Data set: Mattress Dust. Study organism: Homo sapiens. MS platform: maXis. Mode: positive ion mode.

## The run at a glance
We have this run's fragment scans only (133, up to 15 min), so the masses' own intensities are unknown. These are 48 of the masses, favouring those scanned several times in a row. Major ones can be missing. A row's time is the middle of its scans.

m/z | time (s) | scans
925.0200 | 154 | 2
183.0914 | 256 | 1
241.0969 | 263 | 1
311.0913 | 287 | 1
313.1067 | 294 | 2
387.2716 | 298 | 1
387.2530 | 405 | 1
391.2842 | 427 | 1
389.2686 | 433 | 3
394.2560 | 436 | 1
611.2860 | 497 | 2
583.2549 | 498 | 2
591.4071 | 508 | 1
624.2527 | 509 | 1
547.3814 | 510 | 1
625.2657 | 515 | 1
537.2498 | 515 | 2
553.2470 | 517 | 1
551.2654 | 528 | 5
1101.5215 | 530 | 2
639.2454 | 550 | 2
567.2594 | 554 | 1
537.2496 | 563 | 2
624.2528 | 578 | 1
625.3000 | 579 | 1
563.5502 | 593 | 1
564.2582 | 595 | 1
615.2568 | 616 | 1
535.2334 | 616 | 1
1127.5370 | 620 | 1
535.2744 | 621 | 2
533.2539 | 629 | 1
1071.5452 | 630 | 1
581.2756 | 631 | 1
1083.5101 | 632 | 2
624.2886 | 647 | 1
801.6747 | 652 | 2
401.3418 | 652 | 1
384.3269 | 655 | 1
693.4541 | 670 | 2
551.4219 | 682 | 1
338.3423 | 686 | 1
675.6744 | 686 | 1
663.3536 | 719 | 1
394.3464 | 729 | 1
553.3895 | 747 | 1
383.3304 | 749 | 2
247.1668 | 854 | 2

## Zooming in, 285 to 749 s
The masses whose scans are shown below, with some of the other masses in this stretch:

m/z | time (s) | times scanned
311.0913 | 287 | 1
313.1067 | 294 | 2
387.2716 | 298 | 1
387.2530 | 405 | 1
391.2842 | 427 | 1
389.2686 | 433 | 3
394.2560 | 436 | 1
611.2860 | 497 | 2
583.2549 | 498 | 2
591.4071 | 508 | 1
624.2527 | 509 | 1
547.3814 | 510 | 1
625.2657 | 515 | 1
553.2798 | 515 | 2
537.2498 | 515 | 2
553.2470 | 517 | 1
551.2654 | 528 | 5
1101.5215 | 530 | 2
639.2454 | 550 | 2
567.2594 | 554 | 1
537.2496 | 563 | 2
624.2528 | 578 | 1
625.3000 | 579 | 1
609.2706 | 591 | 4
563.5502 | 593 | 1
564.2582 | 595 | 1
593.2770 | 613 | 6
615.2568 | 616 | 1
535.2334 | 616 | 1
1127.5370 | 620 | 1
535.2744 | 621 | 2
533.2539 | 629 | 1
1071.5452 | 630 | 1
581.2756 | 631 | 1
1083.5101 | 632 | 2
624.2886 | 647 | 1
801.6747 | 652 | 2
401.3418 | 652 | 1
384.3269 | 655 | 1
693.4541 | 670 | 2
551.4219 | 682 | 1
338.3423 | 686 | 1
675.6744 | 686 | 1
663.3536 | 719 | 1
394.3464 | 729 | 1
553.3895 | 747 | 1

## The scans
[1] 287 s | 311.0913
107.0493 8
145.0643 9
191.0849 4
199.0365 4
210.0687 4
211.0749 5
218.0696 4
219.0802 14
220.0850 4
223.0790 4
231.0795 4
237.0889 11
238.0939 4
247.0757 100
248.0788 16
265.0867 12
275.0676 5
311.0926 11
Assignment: Likely formula C18H14O5 ([M+H]+, ion C18H15O5+). (p = 0.87).
Peak formulas, by exact mass:
- 311.0926 C18H15O5+ (precursor)
- 275.0676 C18H11O3+ (loss of 2 H2O)
- 265.0867 C17H13O3+ (loss of CH2O2)
- 247.0757 C17H11O2+ (loss of CH2O2 + H2O)
- 237.0889 C16H13O2+ (loss of C2H2O3)
- 231.0795 C17H11O+ (loss of CH4O4)
- 219.0802 C16H11O+ (loss of C2H4O4)
- 211.0749 C14H11O2+
- 199.0365 C12H7O3+
- 145.0643 C10H9O+
- 107.0493 C7H7O+

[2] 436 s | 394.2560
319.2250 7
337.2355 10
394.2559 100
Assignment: Tentative composition C20H37NNaO5+. (p = 0.58).
Peak formulas, by exact mass:
- 394.2559 C20H37NNaO5+ (precursor)
- 319.2250 C18H32NaO3+ (loss of C2H5NO2)

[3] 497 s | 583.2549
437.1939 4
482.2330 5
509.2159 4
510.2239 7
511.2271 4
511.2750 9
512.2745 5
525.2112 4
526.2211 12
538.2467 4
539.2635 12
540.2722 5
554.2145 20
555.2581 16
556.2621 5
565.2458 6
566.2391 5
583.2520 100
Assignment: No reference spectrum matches. Tentative formulas, best first: C33H35N4O6+ 0.18; C31H40N2O7P+ 0.16. Losses from the precursor: H2O to 565.2458, CO to 555.2581, CO2 to 539.2635, C6H10O4 to 437.1939.

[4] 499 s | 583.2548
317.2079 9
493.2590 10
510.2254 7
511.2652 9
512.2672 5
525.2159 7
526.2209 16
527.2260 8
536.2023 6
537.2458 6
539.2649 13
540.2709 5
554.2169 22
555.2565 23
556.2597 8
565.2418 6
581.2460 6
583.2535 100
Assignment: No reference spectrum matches. Tentative formulas, best first: C33H35N4O6+ 0.09. Losses from the precursor: H2O to 565.2418, CO to 555.2565, CO2 to 539.2649, CH2O2 to 537.2458.

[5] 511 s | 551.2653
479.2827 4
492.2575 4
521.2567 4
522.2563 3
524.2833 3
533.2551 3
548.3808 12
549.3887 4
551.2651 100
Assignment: Tentative composition C33H35N4O4+. A better scan would help confirm this.

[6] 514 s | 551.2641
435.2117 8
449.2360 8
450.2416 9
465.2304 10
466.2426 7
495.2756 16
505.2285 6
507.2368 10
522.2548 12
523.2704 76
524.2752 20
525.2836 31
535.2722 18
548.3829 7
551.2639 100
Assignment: Tentative composition C33H35N4O4+. A better scan would help confirm this. (p = 0.73).
Chance of each structure for C33H34N4O4 [M+H]+:
- CCCC1=C(C)c2cc3nc(cc4[nH]c(cc5[nH]c6c(c1n2)C(=O)OC(=O)c6c5C)C(CC)C4C)C(C(C)=O)=C3C, p=12%
- CCC1=C(C)C2=NC1=CC1=NC3=C(C(=O)OC(=O)C3=C1C)C1=NC(=CC3=NC(=C2)C(CC)=C3C)C(C)C1CCCO (in silico), p=3%
- other, p=85%
Peak formulas, by exact mass:
- 551.2639 C33H35N4O4+ (precursor)
- 523.2704 C32H35N4O3+ (loss of CO)
- 507.2368 C31H31N4O3+ (loss of C2H4O)
- 505.2285 C31H29N4O3+ (loss of C2H6O)
- 495.2756 C31H35N4O2+ (loss of C2O2)
- 466.2426 C31H32NO3+ (loss of C2H3N3O)
- 465.2304 C29H29N4O2+ (loss of C4H6O2)
- 449.2360 C29H29N4O+

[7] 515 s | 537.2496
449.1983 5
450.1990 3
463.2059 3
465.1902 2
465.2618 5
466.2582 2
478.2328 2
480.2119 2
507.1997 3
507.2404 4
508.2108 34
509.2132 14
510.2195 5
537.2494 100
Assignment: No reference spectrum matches. Tentative formulas, best first: C31H37O8+ 0.37; C29H38NaO8+ 0.09. Losses from the precursor: CH2O to 507.2404.

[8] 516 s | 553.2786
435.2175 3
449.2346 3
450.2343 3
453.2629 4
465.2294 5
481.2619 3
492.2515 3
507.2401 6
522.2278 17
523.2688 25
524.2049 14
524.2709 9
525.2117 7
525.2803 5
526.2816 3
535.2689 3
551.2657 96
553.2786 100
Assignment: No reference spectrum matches. Tentative formulas, best first: C32H41O8+ 0.75; C30H42NaO8+ 0.09. Under C32H41O8+: peaks explained: 525.2803 C31H41O7+, 523.2688 C31H39O7+, 507.2401 C30H35O7+, 465.2294 C28H33O6+. Losses from the precursor: CH2O to 523.2688.

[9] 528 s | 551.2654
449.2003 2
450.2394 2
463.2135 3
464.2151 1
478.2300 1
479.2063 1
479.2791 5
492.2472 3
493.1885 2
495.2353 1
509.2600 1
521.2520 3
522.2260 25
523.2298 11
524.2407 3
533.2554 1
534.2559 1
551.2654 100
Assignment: Likely formula C33H34N4O4 ([M+H]+, ion C33H35N4O4+). (p = 0.73).
Chance of each structure for C33H34N4O4 [M+H]+:
- CCCC1=C(C)c2cc3nc(cc4[nH]c(cc5[nH]c6c(c1n2)C(=O)OC(=O)c6c5C)C(CC)C4C)C(C(C)=O)=C3C, p=20%
- CCC1=C(C)C2=NC1=CC1=NC3=C(C(=O)OC(=O)C3=C1C)C1=NC(=CC3=NC(=C2)C(CC)=C3C)C(C)C1CCCO (in silico), p=5%
- other, p=75%
Peak formulas, by exact mass:
- 551.2654 C33H35N4O4+ (precursor)
- 533.2554 C33H33N4O3+ (loss of H2O)
- 521.2520 C32H33N4O3+ (loss of CH2O)
- 509.2600 C31H33N4O3+ (loss of C2H2O)
- 495.2353 C30H31N4O3+ (loss of C3H4O)
- 493.1885 C29H25N4O4+ (loss of C4H10)
- 479.2791 C31H35N4O+ (loss of C2O3)
- 479.2063 C29H27N4O3+ (loss of C4H8O)
- 463.2135 C29H27N4O2+ (loss of C4H8O2)
- 449.2003 C28H25N4O2+

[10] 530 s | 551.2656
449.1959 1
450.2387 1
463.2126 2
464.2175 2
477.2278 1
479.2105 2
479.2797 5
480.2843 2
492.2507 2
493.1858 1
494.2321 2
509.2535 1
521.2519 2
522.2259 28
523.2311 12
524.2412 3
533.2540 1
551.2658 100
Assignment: Likely formula C33H34N4O4 ([M+H]+, ion C33H35N4O4+). (p = 0.75).
Chance of each structure for C33H34N4O4 [M+H]+:
- CCCC1=C(C)c2cc3nc(cc4[nH]c(cc5[nH]c6c(c1n2)C(=O)OC(=O)c6c5C)C(CC)C4C)C(C(C)=O)=C3C, p=20%
- CCC1=C(C)C2=NC1=CC1=NC3=C(C(=O)OC(=O)C3=C1C)C1=NC(=CC3=NC(=C2)C(CC)=C3C)C(C)C1CCCO (in silico), p=5%
- other, p=75%
Peak formulas, by exact mass:
- 551.2658 C33H35N4O4+ (precursor)
- 533.2540 C33H33N4O3+ (loss of H2O)
- 521.2519 C32H33N4O3+ (loss of CH2O)
- 509.2535 C31H33N4O3+ (loss of C2H2O)
- 494.2321 C32H32NO4+ (loss of CH3N3)
- 479.2797 C31H35N4O+ (loss of C2O3)
- 479.2105 C29H27N4O3+ (loss of C4H8O)
- 464.2175 C31H30NO3+ (loss of C2H5N3O)
- 463.2126 C29H27N4O2+ (loss of C4H8O2)
- 449.1959 C28H25N4O2+

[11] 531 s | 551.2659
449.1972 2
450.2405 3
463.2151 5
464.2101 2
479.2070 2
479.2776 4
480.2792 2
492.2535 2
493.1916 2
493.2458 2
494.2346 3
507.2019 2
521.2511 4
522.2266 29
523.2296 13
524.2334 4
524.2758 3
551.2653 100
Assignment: Likely formula C33H34N4O4 ([M+H]+, ion C33H35N4O4+). (p = 0.74).
Chance of each structure for C33H34N4O4 [M+H]+:
- CCCC1=C(C)c2cc3nc(cc4[nH]c(cc5[nH]c6c(c1n2)C(=O)OC(=O)c6c5C)C(CC)C4C)C(C(C)=O)=C3C, p=20%
- CCC1=C(C)C2=NC1=CC1=NC3=C(C(=O)OC(=O)C3=C1C)C1=NC(=CC3=NC(=C2)C(CC)=C3C)C(C)C1CCCO (in silico), p=5%
- other, p=75%
Peak formulas, by exact mass:
- 551.2653 C33H35N4O4+ (precursor)
- 521.2511 C32H33N4O3+ (loss of CH2O)
- 507.2019 C30H27N4O4+ (loss of C3H8)
- 494.2346 C32H32NO4+ (loss of CH3N3)
- 493.2458 C32H33N2O3+ (loss of CH2N2O)
- 493.1916 C29H25N4O4+ (loss of C4H10)
- 479.2776 C31H35N4O+ (loss of C2O3)
- 479.2070 C29H27N4O3+ (loss of C4H8O)
- 463.2151 C29H27N4O2+ (loss of C4H8O2)
- 449.1972 C28H25N4O2+

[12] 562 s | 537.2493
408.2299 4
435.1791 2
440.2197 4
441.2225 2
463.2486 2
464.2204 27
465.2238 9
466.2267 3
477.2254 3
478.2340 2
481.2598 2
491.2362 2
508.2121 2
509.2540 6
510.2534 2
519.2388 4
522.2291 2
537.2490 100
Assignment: Likely formula C32H32N4O4 ([M+H]+, ion C32H33N4O4+). (p = 0.80). Likely class: Tetrapyrroles and derivatives.
Chance of each structure for C32H32N4O4 [M+H]+:
- C=Cc1c(C)c2cc3nc(cc4[nH]c(cc5nc(cc1[nH]2)C(C)=C5CC)c(C)c4C(=O)O)C(CCC(=O)O)=C3C, p=10%
- CCC1=C(C)C2=CC3=NC(=CC4=NC(=CC5=NC(=CC1=N2)C(C)=C5)C(C)=C4CCC(=O)O)C(CCC(=O)O)=C3C, p=6%
- other, p=84%
Peak formulas, by exact mass:
- 537.2490 C32H33N4O4+ (precursor)
- 519.2388 C32H31N4O3+ (loss of H2O)
- 509.2540 C31H33N4O3+ (loss of CO)
- 481.2598 C30H33N4O2+ (loss of C2O2)
- 477.2254 C30H29N4O2+ (loss of C2H4O2)
- 464.2204 C31H30NO3+ (loss of CH3N3O)
- 463.2486 C30H31N4O+ (loss of C2H2O3)
- 440.2197 C29H30NO3+ (loss of C3H3N3O)
- 435.1791 C27H23N4O2+

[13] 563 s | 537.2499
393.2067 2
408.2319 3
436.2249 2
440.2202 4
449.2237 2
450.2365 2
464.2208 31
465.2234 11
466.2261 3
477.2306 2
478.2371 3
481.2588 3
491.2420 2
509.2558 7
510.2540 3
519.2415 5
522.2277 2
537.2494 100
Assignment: Likely formula C32H32N4O4 ([M+H]+, ion C32H33N4O4+). (p = 0.80).
Chance of each structure for C32H32N4O4 [M+H]+:
- C=Cc1c(C)c2cc3nc(cc4[nH]c(cc5nc(cc1[nH]2)C(C)=C5CC)c(C)c4C(=O)O)C(CCC(=O)O)=C3C, p=10%
- CCC1=C(C)C2=CC3=NC(=CC4=NC(=CC5=NC(=CC1=N2)C(C)=C5)C(C)=C4CCC(=O)O)C(CCC(=O)O)=C3C, p=6%
- other, p=84%
Peak formulas, by exact mass:
- 537.2494 C32H33N4O4+ (precursor)
- 519.2415 C32H31N4O3+ (loss of H2O)
- 509.2558 C31H33N4O3+ (loss of CO)
- 491.2420 C31H31N4O2+ (loss of CH2O2)
- 481.2588 C30H33N4O2+ (loss of C2O2)
- 477.2306 C30H29N4O2+ (loss of C2H4O2)
- 464.2208 C31H30NO3+ (loss of CH3N3O)
- 449.2237 C30H29N2O2+ (loss of C2H4N2O2)
- 440.2202 C29H30NO3+ (loss of C3H3N3O)

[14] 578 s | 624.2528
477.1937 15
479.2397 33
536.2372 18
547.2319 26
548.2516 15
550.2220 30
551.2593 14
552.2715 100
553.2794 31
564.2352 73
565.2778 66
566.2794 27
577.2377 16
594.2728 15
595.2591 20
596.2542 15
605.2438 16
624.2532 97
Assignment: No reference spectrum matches. No confident formula. Losses from the precursor: CO to 596.2542, C2H4O2 to 564.2352.

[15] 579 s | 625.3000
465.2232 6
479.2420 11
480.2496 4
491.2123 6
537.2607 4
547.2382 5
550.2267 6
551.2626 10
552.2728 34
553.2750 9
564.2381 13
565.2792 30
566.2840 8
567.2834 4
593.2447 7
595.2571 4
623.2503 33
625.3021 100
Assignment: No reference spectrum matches. No confident formula. Losses from the precursor: C2H4O2 to 565.2792, C6H10O4 to 479.2420.

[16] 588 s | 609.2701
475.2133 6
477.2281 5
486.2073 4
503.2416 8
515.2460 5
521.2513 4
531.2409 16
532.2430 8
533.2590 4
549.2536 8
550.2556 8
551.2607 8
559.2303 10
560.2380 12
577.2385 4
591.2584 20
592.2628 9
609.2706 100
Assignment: Tentative composition C35H37N4O6+. (p = 0.56).
Chance of each structure for C35H36N4O6 [M+H]+:
- CCC1(C)C(=O)c2cc3[nH]c4c(c5nc(cc6[nH]c(cc1n2)c(C=CC(=O)O)c6C)C(C)C5CCC(=O)OC)CC(=O)c4c3C, p=10%
- CCC1(C)C(=O)c2cc3[nH]c(cc4nc(c5c6[nH]c(cc1n2)c(C)c6C(=O)C5)C(CCC(=O)OC)C4C)c(C)c3C=CC(=O)O, p=5%
- other, p=85%
Peak formulas, by exact mass:
- 609.2706 C35H37N4O6+ (precursor)
- 591.2584 C35H35N4O5+ (loss of H2O)
- 559.2303 C34H31N4O4+
- 551.2607 C33H35N4O4+ (loss of C2H2O2)
- 549.2536 C33H33N4O4+ (loss of C2H4O2)
- 531.2409 C33H31N4O3+ (loss of C2H6O3)
- 521.2513 C32H33N4O3+ (loss of C3H4O3)
- 477.2281 C30H29N4O2+

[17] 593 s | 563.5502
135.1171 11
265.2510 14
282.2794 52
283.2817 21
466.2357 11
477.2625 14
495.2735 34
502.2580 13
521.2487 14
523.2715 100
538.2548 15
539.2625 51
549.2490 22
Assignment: Ion formula C36H71N2O2+; adduct and structure open. A better scan would help confirm this. Much of the strong signal is not assigned to this ion.

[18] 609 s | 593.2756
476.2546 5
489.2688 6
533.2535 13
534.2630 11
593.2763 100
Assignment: Tentative composition C32H42NaO9+. A better scan would help confirm this. (p = 0.81).
Peak formulas, by exact mass:
- 593.2763 C32H42NaO9+ (precursor)
- 489.2688 C31H37O5+

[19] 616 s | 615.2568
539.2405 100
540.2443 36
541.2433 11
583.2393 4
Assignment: Tentative composition C34H40NaO9+. (p = 0.66).
Chance of each structure for C34H40O9 [M+Na]+:
- COc1cc(CC2CC#CC3CCCC34CCC(C4)Oc3cc(cc(O)c3O)C3CC(OC(=O)CO)CC2O3)ccc1O (in silico), p=17%
- other, p=83%

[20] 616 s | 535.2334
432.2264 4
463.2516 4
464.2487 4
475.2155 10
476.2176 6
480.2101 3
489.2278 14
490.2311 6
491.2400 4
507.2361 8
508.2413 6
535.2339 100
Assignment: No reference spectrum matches. Tentative formulas, best first: C31H35O8+ 0.51. Under C31H35O8+: assigned product ions: 507.2361 C30H35O7+, 491.2400 C30H35O6+, 489.2278 C30H33O6+, 475.2155 C29H31O6+, 463.2516 C29H35O5+. Losses from the precursor: CO to 507.2361, CO2 to 491.2400, CH2O2 to 489.2278, C2H4O2 to 475.2155.

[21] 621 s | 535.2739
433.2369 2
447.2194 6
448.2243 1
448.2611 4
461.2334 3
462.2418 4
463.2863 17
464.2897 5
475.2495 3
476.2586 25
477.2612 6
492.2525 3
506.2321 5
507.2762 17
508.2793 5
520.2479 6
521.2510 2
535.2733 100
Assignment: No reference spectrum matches. No confident formula. Losses from the precursor: CO to 507.2762, C2H4O2 to 475.2495.

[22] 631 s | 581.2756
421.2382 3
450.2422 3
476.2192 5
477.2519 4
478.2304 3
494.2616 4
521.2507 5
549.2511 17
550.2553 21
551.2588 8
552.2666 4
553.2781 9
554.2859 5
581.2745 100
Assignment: Likely formula C34H36N4O5 ([M+H]+, ion C34H37N4O5+). (p = 0.77).
Peak formulas, by exact mass:
- 581.2745 C34H37N4O5+ (precursor)
- 553.2781 C33H37N4O4+ (loss of CO)
- 549.2511 C33H33N4O4+ (loss of CH4O)
- 521.2507 C32H33N4O3+ (loss of C2H4O2)
- 478.2304 C27H32N3O5+

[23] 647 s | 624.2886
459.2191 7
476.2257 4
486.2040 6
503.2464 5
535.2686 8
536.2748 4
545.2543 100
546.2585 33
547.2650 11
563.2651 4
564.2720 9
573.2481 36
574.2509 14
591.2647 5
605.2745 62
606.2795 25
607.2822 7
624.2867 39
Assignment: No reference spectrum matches. Tentative formulas, best first: C27H46NO15+ 0.51. Under C27H46NO15+: assigned product ions: 563.2651 C26H43O13+, 547.2650 C22H43O15+, 545.2543 C26H41O12+, 535.2686 C25H43O12+, 503.2464 C24H39O11+, 459.2191 C22H35O10+.

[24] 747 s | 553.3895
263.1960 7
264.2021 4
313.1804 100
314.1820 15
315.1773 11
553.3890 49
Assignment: Likely formula C30H58O5S ([M+Na]+, ion C30H58NaO5S+). (p = 0.71).
Chance of each structure for C30H58O5S [M+Na]+:
- Didodecyl 3,3'-sulphinylbispropionate, CCCCCCCCCCCCOC(=O)CC[S+]([O-])CCC(=O)OCCCCCCCCCCCC, p=37%
- other, p=63%
Peak formulas, by exact mass:
- 553.3890 C30H58NaO5S+ (precursor)
- 263.1960 C15H28NaO2+

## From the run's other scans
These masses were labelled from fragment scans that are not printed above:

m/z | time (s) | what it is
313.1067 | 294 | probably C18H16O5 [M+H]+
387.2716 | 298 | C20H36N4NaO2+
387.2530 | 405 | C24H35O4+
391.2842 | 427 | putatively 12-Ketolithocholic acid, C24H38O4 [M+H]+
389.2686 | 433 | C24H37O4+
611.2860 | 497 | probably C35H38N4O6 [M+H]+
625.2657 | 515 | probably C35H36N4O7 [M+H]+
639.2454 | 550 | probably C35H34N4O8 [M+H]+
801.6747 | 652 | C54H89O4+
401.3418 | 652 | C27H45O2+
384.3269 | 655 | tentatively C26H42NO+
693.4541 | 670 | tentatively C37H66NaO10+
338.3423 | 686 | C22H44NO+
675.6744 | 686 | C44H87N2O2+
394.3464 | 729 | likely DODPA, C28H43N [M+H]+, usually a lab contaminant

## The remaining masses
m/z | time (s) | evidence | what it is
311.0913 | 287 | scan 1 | probably C18H14O5 [M+H]+
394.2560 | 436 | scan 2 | tentatively C20H37NNaO5+
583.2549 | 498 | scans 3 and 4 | unassigned
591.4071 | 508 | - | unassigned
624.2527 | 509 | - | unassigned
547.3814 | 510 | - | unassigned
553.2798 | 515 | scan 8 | unassigned
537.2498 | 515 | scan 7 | unassigned
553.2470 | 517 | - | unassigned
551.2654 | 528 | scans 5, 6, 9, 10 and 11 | probably C33H34N4O4 [M+H]+
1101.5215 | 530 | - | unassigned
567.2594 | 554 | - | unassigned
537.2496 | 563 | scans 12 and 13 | probably C32H32N4O4 [M+H]+
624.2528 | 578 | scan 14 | unassigned
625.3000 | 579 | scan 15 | unassigned
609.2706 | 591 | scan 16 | tentatively C35H37N4O6+
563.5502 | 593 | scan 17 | probably C36H71N2O2+ (the spectrum may be mixed)
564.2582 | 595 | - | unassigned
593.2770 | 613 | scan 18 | tentatively C32H42NaO9+
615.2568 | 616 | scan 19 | tentatively C34H40NaO9+
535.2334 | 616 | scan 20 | unassigned
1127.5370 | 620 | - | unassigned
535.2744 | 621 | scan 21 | unassigned
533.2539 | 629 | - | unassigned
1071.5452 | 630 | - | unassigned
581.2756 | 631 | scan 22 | probably C34H36N4O5 [M+H]+
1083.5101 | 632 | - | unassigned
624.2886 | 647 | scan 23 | unassigned
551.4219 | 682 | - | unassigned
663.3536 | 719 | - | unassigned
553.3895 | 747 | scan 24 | probably C30H58O5S [M+Na]+